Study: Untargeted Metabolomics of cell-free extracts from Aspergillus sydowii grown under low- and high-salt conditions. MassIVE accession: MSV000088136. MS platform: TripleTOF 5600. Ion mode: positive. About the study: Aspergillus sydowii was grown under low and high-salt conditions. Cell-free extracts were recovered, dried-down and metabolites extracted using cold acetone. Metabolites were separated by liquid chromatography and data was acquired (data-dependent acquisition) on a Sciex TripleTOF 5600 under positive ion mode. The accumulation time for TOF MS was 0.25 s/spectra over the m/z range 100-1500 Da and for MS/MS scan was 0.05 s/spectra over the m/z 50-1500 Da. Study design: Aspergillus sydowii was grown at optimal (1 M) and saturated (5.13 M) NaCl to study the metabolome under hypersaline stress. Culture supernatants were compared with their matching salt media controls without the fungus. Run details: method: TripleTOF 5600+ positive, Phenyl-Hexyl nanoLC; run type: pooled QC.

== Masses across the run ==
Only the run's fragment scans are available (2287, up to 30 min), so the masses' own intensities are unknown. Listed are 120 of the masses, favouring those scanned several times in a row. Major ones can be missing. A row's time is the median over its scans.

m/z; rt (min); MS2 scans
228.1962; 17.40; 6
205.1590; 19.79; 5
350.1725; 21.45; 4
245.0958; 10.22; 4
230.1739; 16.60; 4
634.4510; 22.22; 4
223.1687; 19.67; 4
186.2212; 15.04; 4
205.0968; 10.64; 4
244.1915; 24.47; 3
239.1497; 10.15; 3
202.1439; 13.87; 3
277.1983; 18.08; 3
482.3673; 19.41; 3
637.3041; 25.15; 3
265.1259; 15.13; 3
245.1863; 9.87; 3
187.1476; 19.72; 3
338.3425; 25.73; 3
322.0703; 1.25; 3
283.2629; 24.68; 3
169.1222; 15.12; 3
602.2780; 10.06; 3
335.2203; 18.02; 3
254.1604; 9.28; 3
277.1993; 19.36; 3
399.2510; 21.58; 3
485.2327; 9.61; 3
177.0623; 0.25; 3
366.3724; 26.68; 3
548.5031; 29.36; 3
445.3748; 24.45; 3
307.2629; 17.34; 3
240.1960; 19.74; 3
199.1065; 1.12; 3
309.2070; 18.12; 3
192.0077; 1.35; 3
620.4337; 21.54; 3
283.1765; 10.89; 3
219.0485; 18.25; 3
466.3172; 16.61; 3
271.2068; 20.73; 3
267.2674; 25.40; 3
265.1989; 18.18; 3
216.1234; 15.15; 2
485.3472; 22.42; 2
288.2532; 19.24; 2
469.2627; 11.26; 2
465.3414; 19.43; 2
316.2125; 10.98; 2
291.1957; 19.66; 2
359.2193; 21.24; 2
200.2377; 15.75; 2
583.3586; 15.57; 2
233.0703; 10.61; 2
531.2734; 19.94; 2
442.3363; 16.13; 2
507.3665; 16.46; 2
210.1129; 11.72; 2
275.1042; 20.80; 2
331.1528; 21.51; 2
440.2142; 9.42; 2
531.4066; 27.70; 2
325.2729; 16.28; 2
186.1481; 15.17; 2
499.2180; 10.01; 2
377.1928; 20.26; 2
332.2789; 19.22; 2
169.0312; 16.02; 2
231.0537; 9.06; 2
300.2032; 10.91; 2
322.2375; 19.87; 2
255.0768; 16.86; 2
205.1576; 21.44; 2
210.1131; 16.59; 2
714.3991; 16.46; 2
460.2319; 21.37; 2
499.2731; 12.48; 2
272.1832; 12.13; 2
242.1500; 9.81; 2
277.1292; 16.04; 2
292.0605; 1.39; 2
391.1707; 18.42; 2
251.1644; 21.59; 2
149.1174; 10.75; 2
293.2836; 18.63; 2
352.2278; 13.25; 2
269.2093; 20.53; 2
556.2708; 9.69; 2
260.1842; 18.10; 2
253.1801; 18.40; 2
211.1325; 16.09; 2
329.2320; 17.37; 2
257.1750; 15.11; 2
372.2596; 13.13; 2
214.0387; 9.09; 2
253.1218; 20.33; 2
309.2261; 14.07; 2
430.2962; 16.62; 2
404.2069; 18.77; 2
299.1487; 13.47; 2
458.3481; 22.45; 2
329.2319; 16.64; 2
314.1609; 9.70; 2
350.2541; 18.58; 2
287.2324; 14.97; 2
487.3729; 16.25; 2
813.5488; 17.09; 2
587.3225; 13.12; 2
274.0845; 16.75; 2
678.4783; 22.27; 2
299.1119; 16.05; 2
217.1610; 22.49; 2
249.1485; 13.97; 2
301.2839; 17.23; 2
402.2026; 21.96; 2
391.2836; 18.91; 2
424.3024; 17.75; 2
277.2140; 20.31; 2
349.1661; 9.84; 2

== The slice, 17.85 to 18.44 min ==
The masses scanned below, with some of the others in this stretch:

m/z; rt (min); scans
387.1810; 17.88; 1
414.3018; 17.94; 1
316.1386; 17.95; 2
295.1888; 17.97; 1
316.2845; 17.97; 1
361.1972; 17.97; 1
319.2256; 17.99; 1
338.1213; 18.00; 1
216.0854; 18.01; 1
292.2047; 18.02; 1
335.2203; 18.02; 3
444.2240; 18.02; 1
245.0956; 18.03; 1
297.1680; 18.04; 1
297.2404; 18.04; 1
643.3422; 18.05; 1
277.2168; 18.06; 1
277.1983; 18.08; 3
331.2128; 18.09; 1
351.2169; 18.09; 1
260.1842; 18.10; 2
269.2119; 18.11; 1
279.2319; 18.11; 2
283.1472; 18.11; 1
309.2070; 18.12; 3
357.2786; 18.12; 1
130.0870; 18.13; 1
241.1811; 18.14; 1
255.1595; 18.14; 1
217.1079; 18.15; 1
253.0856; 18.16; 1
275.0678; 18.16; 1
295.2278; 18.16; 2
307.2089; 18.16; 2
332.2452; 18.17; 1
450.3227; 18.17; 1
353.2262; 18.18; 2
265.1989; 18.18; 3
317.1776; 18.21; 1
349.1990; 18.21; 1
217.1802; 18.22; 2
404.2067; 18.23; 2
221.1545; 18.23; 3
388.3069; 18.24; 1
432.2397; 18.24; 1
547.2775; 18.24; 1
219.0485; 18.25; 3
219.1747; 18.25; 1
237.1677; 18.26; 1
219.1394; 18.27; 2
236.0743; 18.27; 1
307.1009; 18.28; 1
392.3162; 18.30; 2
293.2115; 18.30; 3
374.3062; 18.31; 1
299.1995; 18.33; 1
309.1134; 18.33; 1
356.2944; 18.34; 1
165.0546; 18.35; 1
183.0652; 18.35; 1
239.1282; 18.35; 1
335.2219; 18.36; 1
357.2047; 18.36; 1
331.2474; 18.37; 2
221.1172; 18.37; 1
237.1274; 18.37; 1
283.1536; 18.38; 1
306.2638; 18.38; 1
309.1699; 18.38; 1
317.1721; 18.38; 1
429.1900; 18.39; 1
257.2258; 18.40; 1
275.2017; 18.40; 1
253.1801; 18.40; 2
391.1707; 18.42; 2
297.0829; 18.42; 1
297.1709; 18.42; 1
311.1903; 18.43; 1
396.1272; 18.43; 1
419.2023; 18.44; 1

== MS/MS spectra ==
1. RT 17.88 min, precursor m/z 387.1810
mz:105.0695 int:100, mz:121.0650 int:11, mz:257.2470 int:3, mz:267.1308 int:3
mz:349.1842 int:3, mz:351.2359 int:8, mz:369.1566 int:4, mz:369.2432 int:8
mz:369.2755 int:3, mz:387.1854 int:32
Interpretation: Tentatively Cc1ccc(C2OC3COC(c4ccc(C)cc4)OC3C(C(O)CO)O2)cc1 (C22H26O6, [M+H]+). This scan alone may not settle the call. Estimated probability 0.62.
Peak assignments:
387.1854: C22H27O6+ (precursor)
121.0650: C8H9O+
105.0695: C8H9+
Possible structures for C22H26O6 [M+H]+ (probability):
Cc1ccc(C2OC3COC(c4ccc(C)cc4)OC3C(C(O)CO)O2)cc1 (0.62)
other (0.38)

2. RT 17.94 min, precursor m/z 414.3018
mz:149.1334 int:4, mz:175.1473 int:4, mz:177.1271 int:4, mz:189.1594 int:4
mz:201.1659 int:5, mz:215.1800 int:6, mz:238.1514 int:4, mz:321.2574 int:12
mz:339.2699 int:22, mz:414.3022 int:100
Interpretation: Composition C26H40NO3+; not identified further. Estimated probability 0.95. Class: Steroids and steroid derivatives.
Peak assignments:
414.3022: C26H40NO3+ (precursor)
339.2699: C24H35O+ loss of C2H5NO2
321.2574: C24H33+ loss of C2H7NO3
215.1800: C16H23+
201.1659: C15H21+
177.1271: C12H17O+
175.1473: C13H19+
149.1334: C11H17+
Possible structures for C26H41NO4 [M+H-H2O]+ (probability):
CC(CCC(=O)NCC(=O)O)C1CCC2C3CC=C4CC(O)CCC4(C)C3CCC12C (0.14)
other (0.86)

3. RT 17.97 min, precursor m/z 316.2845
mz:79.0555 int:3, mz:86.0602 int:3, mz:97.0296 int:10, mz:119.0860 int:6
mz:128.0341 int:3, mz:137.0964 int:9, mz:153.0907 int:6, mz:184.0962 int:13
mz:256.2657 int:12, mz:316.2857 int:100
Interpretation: Losses from the precursor: C2H4O2 to 256.2657. Fragments with one fitting formula: 86.0602 C4H8NO+, 79.0555 C6H7+.

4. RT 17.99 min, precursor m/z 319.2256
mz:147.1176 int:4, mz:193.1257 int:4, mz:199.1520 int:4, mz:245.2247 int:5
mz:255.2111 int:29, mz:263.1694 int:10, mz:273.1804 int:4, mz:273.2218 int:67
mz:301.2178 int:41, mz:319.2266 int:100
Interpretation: Ion C20H31O3+, likely [M+H]+ of C20H30O3; structure open. Estimated probability 0.76. Class: Prenol lipids.
Peak assignments:
319.2266: C20H31O3+ (precursor)
301.2178: C20H29O2+ loss of H2O
273.2218: C19H29O+ loss of CH2O2
255.2111: C19H27+ loss of CH2O2 + H2O
147.1176: C11H15+
Possible structures (probability):
Isosteviol, CC12CCC3C(CCC4C(C)(C(=O)O)CCCC34C)(CC1=O)C2 as [M+H]+ (0.12)
Steviol, C=C1CC23CCC4C(C)(C(=O)O)CCCC4(C)C2CCC1(O)C3 as [M+H]+ (0.09)
C=C1CCC2C(C)(C(=O)O)CCCC2(C)C1CCC(=CCO)CO as [M+H-H2O]+ (0.07)
CC(C)C1=CC2(O)CCC3C(C)(C)CCCC34C(=O)OC24CC1 as [M+H]+ (0.05)
other (0.67)

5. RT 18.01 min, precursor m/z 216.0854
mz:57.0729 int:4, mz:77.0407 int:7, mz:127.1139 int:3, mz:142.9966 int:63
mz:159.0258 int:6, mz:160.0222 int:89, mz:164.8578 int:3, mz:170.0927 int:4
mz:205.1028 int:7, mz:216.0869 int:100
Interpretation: Ranked ion formulas (unconfirmed): C13H14NS+ 0.48. Losses from the precursor: C4H8 to 160.0222. Fragments with one fitting formula: 142.9966 C5H3O5+.

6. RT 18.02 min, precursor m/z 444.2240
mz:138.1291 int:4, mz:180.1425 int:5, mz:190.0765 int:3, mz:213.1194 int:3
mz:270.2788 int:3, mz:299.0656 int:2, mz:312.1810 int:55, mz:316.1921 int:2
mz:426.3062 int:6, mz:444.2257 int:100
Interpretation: Losses from the precursor: C5H8O4 to 312.1810. Fragments with one fitting formula: 138.1291 C9H16N+.

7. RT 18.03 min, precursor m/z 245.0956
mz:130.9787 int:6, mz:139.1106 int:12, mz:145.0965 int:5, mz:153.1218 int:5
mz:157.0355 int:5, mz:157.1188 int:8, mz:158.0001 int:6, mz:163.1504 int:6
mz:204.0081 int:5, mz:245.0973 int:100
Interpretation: Fragments with one fitting formula: 145.0965 C6H13N2O2+.

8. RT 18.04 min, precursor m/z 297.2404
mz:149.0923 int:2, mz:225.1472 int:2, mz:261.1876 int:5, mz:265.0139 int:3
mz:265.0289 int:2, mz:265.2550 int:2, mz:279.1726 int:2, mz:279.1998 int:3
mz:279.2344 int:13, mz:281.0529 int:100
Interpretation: Likely siloxane background ion. This scan alone may not settle the call. Estimated probability 0.92.

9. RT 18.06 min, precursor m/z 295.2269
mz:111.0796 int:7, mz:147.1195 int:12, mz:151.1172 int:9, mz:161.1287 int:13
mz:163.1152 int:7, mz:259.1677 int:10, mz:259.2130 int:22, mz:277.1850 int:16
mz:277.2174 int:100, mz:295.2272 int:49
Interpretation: Composition C18H31O3+; not identified further. Estimated probability 1.00. Class: Fatty Acyls.
Peak assignments:
295.2272: C18H31O3+ (precursor)
277.2174: C18H29O2+ loss of H2O
111.0796: C7H11O+

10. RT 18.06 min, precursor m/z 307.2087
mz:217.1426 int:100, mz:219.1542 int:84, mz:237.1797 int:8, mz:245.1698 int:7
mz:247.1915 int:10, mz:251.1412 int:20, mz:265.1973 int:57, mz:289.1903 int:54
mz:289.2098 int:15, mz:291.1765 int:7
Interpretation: Losses from the precursor: C2H2O to 265.1973.

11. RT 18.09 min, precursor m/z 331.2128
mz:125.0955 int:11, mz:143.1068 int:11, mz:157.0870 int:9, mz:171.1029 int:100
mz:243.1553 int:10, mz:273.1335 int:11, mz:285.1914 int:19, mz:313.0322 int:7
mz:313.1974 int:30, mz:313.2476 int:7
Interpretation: Ranked ion formulas (unconfirmed): C17H31O6+ 0.26.

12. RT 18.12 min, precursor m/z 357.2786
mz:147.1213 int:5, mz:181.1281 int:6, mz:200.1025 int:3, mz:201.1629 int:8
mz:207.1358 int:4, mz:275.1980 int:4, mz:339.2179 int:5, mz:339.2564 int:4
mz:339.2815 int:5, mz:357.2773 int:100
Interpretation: Best ion formula, uncertain: C24H37O2+. Another ion of the same compound would help confirm this.

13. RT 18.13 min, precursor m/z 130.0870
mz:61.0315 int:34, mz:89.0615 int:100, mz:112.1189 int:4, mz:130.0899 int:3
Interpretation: Composition C6H12NO2+; not identified further. Estimated probability 1.00.
Peak assignments:
89.0615: C4H9O2+ loss of C2H3N

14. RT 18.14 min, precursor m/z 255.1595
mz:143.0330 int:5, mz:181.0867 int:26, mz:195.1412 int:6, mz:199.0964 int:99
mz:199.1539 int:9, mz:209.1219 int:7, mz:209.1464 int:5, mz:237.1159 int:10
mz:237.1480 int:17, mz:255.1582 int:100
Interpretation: Ranked ion formulas (unconfirmed): C14H23O4+ 0.92. The first would be C14H22O4 as [M+H]+. Assuming C14H23O4+: assigned ions: 237.1480 C14H21O3+, 199.0964 C10H15O4+, 181.0867 C10H13O3+, 143.0330 C6H7O4+. Losses from the precursor: C4H8 to 199.0964.

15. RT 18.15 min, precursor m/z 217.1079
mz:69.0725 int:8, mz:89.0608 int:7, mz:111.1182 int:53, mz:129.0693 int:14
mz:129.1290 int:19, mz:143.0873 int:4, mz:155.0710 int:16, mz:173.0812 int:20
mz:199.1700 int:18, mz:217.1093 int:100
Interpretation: Ranked ion formulas (unconfirmed): C10H17O5+ 0.56. The first would be C10H16O5 as [M+H]+. Assuming C10H17O5+: assigned ions: 173.0812 C8H13O4+, 155.0710 C8H11O3+, 129.1290 C8H17O+, 111.1182 C8H15+, 89.0608 C4H9O2+.

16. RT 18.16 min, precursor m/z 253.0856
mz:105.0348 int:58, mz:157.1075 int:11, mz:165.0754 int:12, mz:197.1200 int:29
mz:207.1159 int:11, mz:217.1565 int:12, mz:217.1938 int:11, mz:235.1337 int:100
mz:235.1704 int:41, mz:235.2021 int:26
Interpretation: No confident match or formula.

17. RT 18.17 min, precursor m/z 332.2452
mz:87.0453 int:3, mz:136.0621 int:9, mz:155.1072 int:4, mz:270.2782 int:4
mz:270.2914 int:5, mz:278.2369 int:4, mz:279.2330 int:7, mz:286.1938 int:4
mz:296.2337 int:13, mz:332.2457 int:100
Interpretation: Fragments with one fitting formula: 87.0453 C4H7O2+.

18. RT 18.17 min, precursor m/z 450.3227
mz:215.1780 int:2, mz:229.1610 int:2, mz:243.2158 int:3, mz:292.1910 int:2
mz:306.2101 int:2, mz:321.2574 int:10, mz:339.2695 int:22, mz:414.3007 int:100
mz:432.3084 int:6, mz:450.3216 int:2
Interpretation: [M+H]+ of C26H43NO5: Glycoursodeoxycholic acid, CC(CCC(=O)NCC(=O)O)C1CCC2C3C(O)CC4CC(O)CCC4(C)C3CCC12C, or an isomer much like it. Estimated probability 0.96. Class: Steroids and steroid derivatives.
Peak assignments:
450.3216: C26H44NO5+ (precursor)
432.3084: C26H42NO4+ loss of H2O
414.3007: C26H40NO3+ loss of 2 H2O
339.2695: C24H35O+
321.2574: C24H33+

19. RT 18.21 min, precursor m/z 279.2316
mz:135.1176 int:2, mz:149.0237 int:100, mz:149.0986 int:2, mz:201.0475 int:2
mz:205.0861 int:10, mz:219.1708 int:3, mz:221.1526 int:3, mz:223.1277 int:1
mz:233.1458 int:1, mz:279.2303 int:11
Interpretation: Best ion formula, uncertain: C18H31O2+. Another ion of the same compound would help confirm this. Some main peaks are unassigned, so the spectrum may be mixed.

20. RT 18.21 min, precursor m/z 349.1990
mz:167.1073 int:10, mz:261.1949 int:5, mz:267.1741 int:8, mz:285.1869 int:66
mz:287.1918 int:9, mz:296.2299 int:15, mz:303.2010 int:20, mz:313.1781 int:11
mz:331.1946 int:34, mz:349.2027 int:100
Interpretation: Ion C20H29O5+, likely [M+H]+ of C20H28O5; structure open. Estimated probability 0.82.
Peak assignments:
349.2027: C20H29O5+ (precursor)
331.1946: C20H27O4+ loss of H2O
313.1781: C20H25O3+ loss of 2 H2O
285.1869: C19H25O2+ loss of CH2O2 + H2O
267.1741: C19H23O+
167.1073: C10H15O2+

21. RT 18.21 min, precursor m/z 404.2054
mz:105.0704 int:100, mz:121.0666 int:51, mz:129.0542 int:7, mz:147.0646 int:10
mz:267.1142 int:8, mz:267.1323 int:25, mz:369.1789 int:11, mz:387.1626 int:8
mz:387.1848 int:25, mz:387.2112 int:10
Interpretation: Ion C22H30NO6+, likely [M+NH4]+ of C22H26O6; structure open. Estimated probability 0.92.
Peak assignments:
387.1848: C22H27O6+ loss of NH3
147.0646: C6H11O4+
129.0542: C6H9O3+
121.0666: C8H9O+
105.0704: C8H9+
Possible structures for C22H26O6 [M+NH4]+ (probability):
Cc1ccc(C2OC3COC(c4ccc(C)cc4)OC3C(C(O)CO)O2)cc1 (0.13)
Cc1ccc(C2OCC(C(O)C(O)C3COC(c4ccc(C)cc4)O3)O2)cc1 (0.04)
other (0.83)

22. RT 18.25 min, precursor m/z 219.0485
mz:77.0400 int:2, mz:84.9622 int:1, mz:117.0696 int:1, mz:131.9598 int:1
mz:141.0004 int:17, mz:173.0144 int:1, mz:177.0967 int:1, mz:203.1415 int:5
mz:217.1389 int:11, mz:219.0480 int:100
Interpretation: Likely Diphenylsulfone, O=S(=O)(c1ccccc1)c1ccccc1 (C12H10O2S, [M+H]+). Estimated probability 0.89.
Peak assignments:
219.0480: C12H11O2S+ (precursor)
141.0004: C6H5O2S+ (*S(=O)(=O)c1ccccc1)
117.0696: C9H9+
77.0400: C6H5+ phenyl
Possible structures for C12H10O2S [M+H]+ (probability):
Diphenylsulfone, O=S(=O)(c1ccccc1)c1ccccc1 (0.89)
3,3-diphenyldioxathiirane, c1ccc(S2(c3ccccc3)OO2)cc1 (0.03)
other (0.08)

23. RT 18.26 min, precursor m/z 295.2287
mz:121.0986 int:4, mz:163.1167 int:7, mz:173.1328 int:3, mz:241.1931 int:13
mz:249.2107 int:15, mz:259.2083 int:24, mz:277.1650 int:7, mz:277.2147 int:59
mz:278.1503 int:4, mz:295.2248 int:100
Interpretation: Ion C18H31O3+, likely [M+H]+ of C18H30O3; structure open. Estimated probability 0.91.
Peak assignments:
295.2248: C18H31O3+ (precursor)
277.2147: C18H29O2+ loss of H2O
259.2083: C18H27O+ loss of 2 H2O

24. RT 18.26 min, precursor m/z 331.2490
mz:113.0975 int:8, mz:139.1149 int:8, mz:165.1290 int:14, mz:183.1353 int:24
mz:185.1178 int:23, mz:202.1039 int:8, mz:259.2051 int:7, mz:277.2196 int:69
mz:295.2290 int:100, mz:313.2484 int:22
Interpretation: Ion C18H35O5+, likely [M+H]+ of C18H34O5; structure open. Estimated probability 0.94. Class: Fatty Acyls.
Peak assignments:
295.2290: C18H31O3+ loss of 2 H2O
277.2196: C18H29O2+ loss of 3 H2O
259.2051: C18H27O+
185.1178: C10H17O3+
165.1290: C11H17O+
113.0975: C7H13O+

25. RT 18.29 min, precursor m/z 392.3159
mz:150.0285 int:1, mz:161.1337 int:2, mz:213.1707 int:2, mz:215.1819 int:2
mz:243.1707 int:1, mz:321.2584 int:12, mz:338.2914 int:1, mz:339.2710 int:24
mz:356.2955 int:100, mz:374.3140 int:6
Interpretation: Ion C24H42NO3+, likely [M+H]+ of C24H41NO3; structure open. Estimated probability 0.95. Class: Steroids and steroid derivatives.
Peak assignments:
356.2955: C24H38NO+ loss of 2 H2O
339.2710: C24H35O+ loss of 2 H2O + NH3
321.2584: C24H33+
Possible structures for C24H41NO3 [M+H]+ (probability):
CC(CCC(N)=O)C1CCC2C3CCC4CC(O)CCC4(C)C3CC(O)C12C (0.48)
CC(CCC(N)=O)C1CCC2C3C(O)CC4CC(O)CCC4(C)C3CCC12C (0.08)
other (0.44)

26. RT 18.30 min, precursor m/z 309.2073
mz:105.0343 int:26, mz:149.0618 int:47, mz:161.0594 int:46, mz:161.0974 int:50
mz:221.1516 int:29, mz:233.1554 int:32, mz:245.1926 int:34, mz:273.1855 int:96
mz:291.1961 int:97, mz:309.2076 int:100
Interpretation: Best ion formula, uncertain: C18H29O4+. Estimated probability 0.81.
Peak assignments:
309.2076: C18H29O4+ (precursor)
291.1961: C18H27O3+ loss of H2O
273.1855: C18H25O2+ loss of 2 H2O
245.1926: C17H25O+ loss of CH2O2 + H2O
233.1554: C15H21O2+ loss of C3H8O2
161.0974: C11H13O+
161.0594: C10H9O2+
149.0618: C9H9O2+
105.0343: C7H5O+

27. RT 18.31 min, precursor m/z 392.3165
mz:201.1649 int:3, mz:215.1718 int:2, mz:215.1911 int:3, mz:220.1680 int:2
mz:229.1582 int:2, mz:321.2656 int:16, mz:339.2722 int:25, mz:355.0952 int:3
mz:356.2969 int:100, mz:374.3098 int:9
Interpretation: Ion C24H42NO3+, likely [M+H]+ of C24H41NO3; structure open. Estimated probability 0.95. Class: Steroids and steroid derivatives.
Peak assignments:
374.3098: C24H40NO2+ loss of H2O
356.2969: C24H38NO+ loss of 2 H2O
339.2722: C24H35O+ loss of 2 H2O + NH3
Possible structures for C24H41NO3 [M+H]+ (probability):
CC(CCC(N)=O)C1CCC2C3CCC4CC(O)CCC4(C)C3CC(O)C12C (0.48)
CC(CCC(N)=O)C1CCC2C3C(O)CC4CC(O)CCC4(C)C3CCC12C (0.08)
other (0.44)

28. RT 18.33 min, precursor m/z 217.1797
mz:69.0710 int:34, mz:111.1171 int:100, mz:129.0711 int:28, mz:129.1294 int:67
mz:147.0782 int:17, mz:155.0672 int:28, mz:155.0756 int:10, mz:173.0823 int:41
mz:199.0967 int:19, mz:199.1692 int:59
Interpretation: Ion C12H25O3+, likely [M+H]+ of C12H24O3; structure open. Estimated probability 0.93.
Peak assignments:
199.1692: C12H23O2+ loss of H2O
129.1294: C8H17O+ loss of C4H8O2
111.1171: C8H15+
69.0710: C5H9+
Possible structures for C12H24O3 [M+H]+ (probability):
CC(C)C(=O)OCC(C)(C)C(O)C(C)C (0.19)
3-hydroxy-2,4,4-trimethylpentyl 2-methylpropanoate, CC(C)C(=O)OCC(C)C(O)C(C)(C)C (0.03)
Propanoic acid, 2-methyl-, 2-ethyl-3-hydroxyhexyl ester, CCCC(O)C(CC)COC(=O)C(C)C (0.03)
other (0.75)

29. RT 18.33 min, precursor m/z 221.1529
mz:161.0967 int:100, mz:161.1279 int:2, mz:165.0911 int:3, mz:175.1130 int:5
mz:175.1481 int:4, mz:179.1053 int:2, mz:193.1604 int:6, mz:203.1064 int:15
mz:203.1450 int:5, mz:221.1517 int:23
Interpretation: Composition C14H21O2+; not identified further. Estimated probability 1.00.
Peak assignments:
203.1450: C14H19O+ loss of H2O
193.1604: C13H21O+ loss of CO
175.1130: C12H15O+ loss of C2H6O
161.0967: C11H13O+ loss of C3H8O

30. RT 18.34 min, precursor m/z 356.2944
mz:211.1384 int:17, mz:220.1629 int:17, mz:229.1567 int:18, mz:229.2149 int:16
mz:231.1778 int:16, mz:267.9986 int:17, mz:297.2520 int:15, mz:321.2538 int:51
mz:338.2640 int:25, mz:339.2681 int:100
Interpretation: Ranked ion formulas (unconfirmed): C19H38N3O3+ 0.50. Losses from the precursor: NH3 to 339.2681.

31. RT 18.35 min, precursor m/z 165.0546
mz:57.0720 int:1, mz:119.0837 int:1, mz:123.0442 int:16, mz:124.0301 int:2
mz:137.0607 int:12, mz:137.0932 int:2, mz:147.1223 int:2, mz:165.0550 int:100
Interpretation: Composition C9H9O3+; not identified further. Estimated probability 1.00.
Peak assignments:
165.0550: C9H9O3+ (precursor)
137.0607: C8H9O2+ loss of CO
123.0442: C7H7O2+ loss of C2H2O

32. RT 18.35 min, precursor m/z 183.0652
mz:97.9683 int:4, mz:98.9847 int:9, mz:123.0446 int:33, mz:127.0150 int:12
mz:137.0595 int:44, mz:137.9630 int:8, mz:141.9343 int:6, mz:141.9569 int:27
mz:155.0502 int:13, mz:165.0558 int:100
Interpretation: Ion C9H11O4+, likely [M+H]+ of C9H10O4; structure open. Estimated probability 0.97.
Peak assignments:
165.0558: C9H9O3+ loss of H2O
137.0595: C8H9O2+ loss of CH2O2
123.0446: C7H7O2+ loss of C2H4O2
Possible structures for C9H10O4 [M+H]+ (probability):
Dihydrocaffeic acid, O=C(O)CCc1ccc(O)c(O)c1 (0.15)
COc1ccc(CC(=O)O)cc1O (0.05)
4-Hydroxyphenyllactic acid, CC(O)(C(=O)O)c1ccc(O)cc1 (0.04)
other (0.76)

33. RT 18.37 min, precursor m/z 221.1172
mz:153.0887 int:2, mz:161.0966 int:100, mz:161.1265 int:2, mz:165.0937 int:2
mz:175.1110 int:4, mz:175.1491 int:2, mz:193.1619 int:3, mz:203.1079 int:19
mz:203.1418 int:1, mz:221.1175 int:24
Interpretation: Composition C13H17O3+; not identified further. Estimated probability 1.00.
Peak assignments:
221.1175: C13H17O3+ (precursor)
203.1079: C13H15O2+ loss of H2O
175.1110: C12H15O+ loss of CH2O2
161.0966: C11H13O+ loss of C2H4O2

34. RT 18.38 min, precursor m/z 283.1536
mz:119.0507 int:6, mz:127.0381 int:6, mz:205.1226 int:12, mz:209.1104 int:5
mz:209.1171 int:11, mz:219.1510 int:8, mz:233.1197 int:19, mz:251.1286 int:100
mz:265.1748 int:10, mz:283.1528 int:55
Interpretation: Ion C15H23O5+, likely [M+H]+ of C15H22O5; structure open. Estimated probability 0.90.
Peak assignments:
283.1528: C15H23O5+ (precursor)
251.1286: C14H19O4+ loss of CH4O
233.1197: C14H17O3+
209.1171: C12H17O3+ loss of C3H6O2
205.1226: C13H17O2+ loss of C2H6O3
127.0381: C6H7O3+
119.0507: C8H7O+

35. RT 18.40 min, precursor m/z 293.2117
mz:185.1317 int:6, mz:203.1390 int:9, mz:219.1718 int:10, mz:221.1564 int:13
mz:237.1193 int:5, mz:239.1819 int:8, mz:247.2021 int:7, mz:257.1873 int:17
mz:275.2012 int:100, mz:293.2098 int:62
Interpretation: Ion C18H29O3+, likely [M+H]+ of C18H28O3; structure open. Estimated probability 0.93.
Peak assignments:
293.2098: C18H29O3+ (precursor)
275.2012: C18H27O2+ loss of H2O
239.1819: C18H23+ loss of 3 H2O
221.1564: C14H21O2+ loss of C4H8O
Possible structures for C18H28O3 [M+H]+ (probability):
8-[3-oxo-2-[(E)-pent-2-enyl]cyclopenten-1-yl]octanoic acid, CCC=CCC1=C(CCCCCCCC(=O)O)CCC1=O (0.14)
other (0.86)

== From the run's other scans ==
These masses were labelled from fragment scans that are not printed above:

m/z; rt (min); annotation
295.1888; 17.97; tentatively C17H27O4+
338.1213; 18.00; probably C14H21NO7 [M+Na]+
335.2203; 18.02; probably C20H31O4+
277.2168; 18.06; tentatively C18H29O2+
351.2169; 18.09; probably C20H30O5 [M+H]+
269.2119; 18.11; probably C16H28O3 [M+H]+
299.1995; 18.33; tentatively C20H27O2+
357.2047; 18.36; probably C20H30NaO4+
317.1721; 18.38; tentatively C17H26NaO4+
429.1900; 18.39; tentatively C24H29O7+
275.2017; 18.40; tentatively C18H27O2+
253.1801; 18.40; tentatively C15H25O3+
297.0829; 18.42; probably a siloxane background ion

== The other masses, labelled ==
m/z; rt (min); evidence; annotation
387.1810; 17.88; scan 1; tentatively Cc1ccc(C2OC3COC(c4ccc(C)cc4)OC3C(C(O)CO)O2)cc1, C22H26O6 [M+H]+
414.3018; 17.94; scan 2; C26H40NO3+
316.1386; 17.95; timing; probably [M+H]+ of the molecule that gives 338.1213 (C14H21NO7)
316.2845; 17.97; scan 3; not assigned
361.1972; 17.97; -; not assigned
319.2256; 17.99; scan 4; probably C20H30O3 [M+H]+
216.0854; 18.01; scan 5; not assigned
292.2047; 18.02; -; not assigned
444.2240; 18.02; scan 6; not assigned
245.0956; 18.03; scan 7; not assigned
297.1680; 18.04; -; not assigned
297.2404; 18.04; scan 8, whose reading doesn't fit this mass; not assigned
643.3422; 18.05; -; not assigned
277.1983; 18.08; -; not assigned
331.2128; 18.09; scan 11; not assigned
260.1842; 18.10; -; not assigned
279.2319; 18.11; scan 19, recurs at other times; tentatively C18H31O2+ (the spectrum may be mixed) (perhaps background, or a peak's tail)
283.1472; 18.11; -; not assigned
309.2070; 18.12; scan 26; tentatively C18H29O4+
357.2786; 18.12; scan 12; tentatively C24H37O2+
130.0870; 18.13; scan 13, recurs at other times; C6H12NO2+ (perhaps background, or a peak's tail)
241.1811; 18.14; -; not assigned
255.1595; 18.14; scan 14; not assigned
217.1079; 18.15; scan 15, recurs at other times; not assigned (perhaps background, or a peak's tail)
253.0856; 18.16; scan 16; not assigned
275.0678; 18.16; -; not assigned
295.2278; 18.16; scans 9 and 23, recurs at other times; probably C18H30O3 [M+H]+ (perhaps background, or a peak's tail)
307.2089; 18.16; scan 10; not assigned
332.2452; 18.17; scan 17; not assigned
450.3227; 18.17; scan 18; Glycoursodeoxycholic acid or an isomer, C26H43NO5 [M+H]+
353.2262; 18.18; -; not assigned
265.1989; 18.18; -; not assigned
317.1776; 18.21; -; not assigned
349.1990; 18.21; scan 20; probably C20H28O5 [M+H]+
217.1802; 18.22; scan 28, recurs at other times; probably C12H24O3 [M+H]+ (perhaps background, or a peak's tail)
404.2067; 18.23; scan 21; probably C22H26O6 [M+NH4]+
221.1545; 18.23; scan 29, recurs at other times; C14H21O2+ (perhaps background, or a peak's tail)
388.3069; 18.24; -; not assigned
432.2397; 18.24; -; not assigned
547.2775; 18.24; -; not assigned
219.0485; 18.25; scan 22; likely Diphenylsulfone, C12H10O2S [M+H]+, usually a lab contaminant
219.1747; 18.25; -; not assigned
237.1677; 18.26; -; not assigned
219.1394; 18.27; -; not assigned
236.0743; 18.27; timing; probably [M+NH4]+ of the molecule that gives 219.0485 (likely Diphenylsulfone), usually a lab contaminant
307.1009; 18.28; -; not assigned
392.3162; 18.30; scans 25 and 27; probably C24H41NO3 [M+H]+
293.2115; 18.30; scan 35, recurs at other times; probably C18H28O3 [M+H]+ (perhaps background, or a peak's tail)
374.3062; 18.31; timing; probably [M+H-H2O]+ of the molecule that gives 392.3162 (C24H41NO3)
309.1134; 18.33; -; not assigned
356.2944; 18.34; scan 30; not assigned
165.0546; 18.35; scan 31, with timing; probably [M+H-H2O]+ of the molecule that gives 183.0652 (C9H10O4)
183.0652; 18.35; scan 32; probably C9H10O4 [M+H]+
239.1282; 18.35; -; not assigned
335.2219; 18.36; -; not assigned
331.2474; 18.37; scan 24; probably C18H34O5 [M+H]+
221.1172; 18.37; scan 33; C13H17O3+
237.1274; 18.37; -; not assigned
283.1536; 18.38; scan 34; probably C15H22O5 [M+H]+
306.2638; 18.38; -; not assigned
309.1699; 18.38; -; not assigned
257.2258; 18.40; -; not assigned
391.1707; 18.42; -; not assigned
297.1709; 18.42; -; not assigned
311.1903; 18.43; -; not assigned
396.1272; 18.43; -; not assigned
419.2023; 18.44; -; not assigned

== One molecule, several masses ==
- At 18.00 min, 2 masses probably come from one molecule, C14H21NO7: 338.1213 [M+Na]+ and 316.1386 [M+H]+.
- At 18.25 min, 2 masses probably come from one molecule, likely Diphenylsulfone (C12H10O2S), usually a lab contaminant: 219.0485 [M+H]+ and 236.0743 [M+NH4]+.
- At 18.30 min, 2 masses probably come from one molecule, C24H41NO3: 392.3162 [M+H]+ and 374.3062 [M+H-H2O]+.
- At 18.35 min, 2 masses probably come from one molecule, C9H10O4: 183.0652 [M+H]+ and 165.0546 [M+H-H2O]+.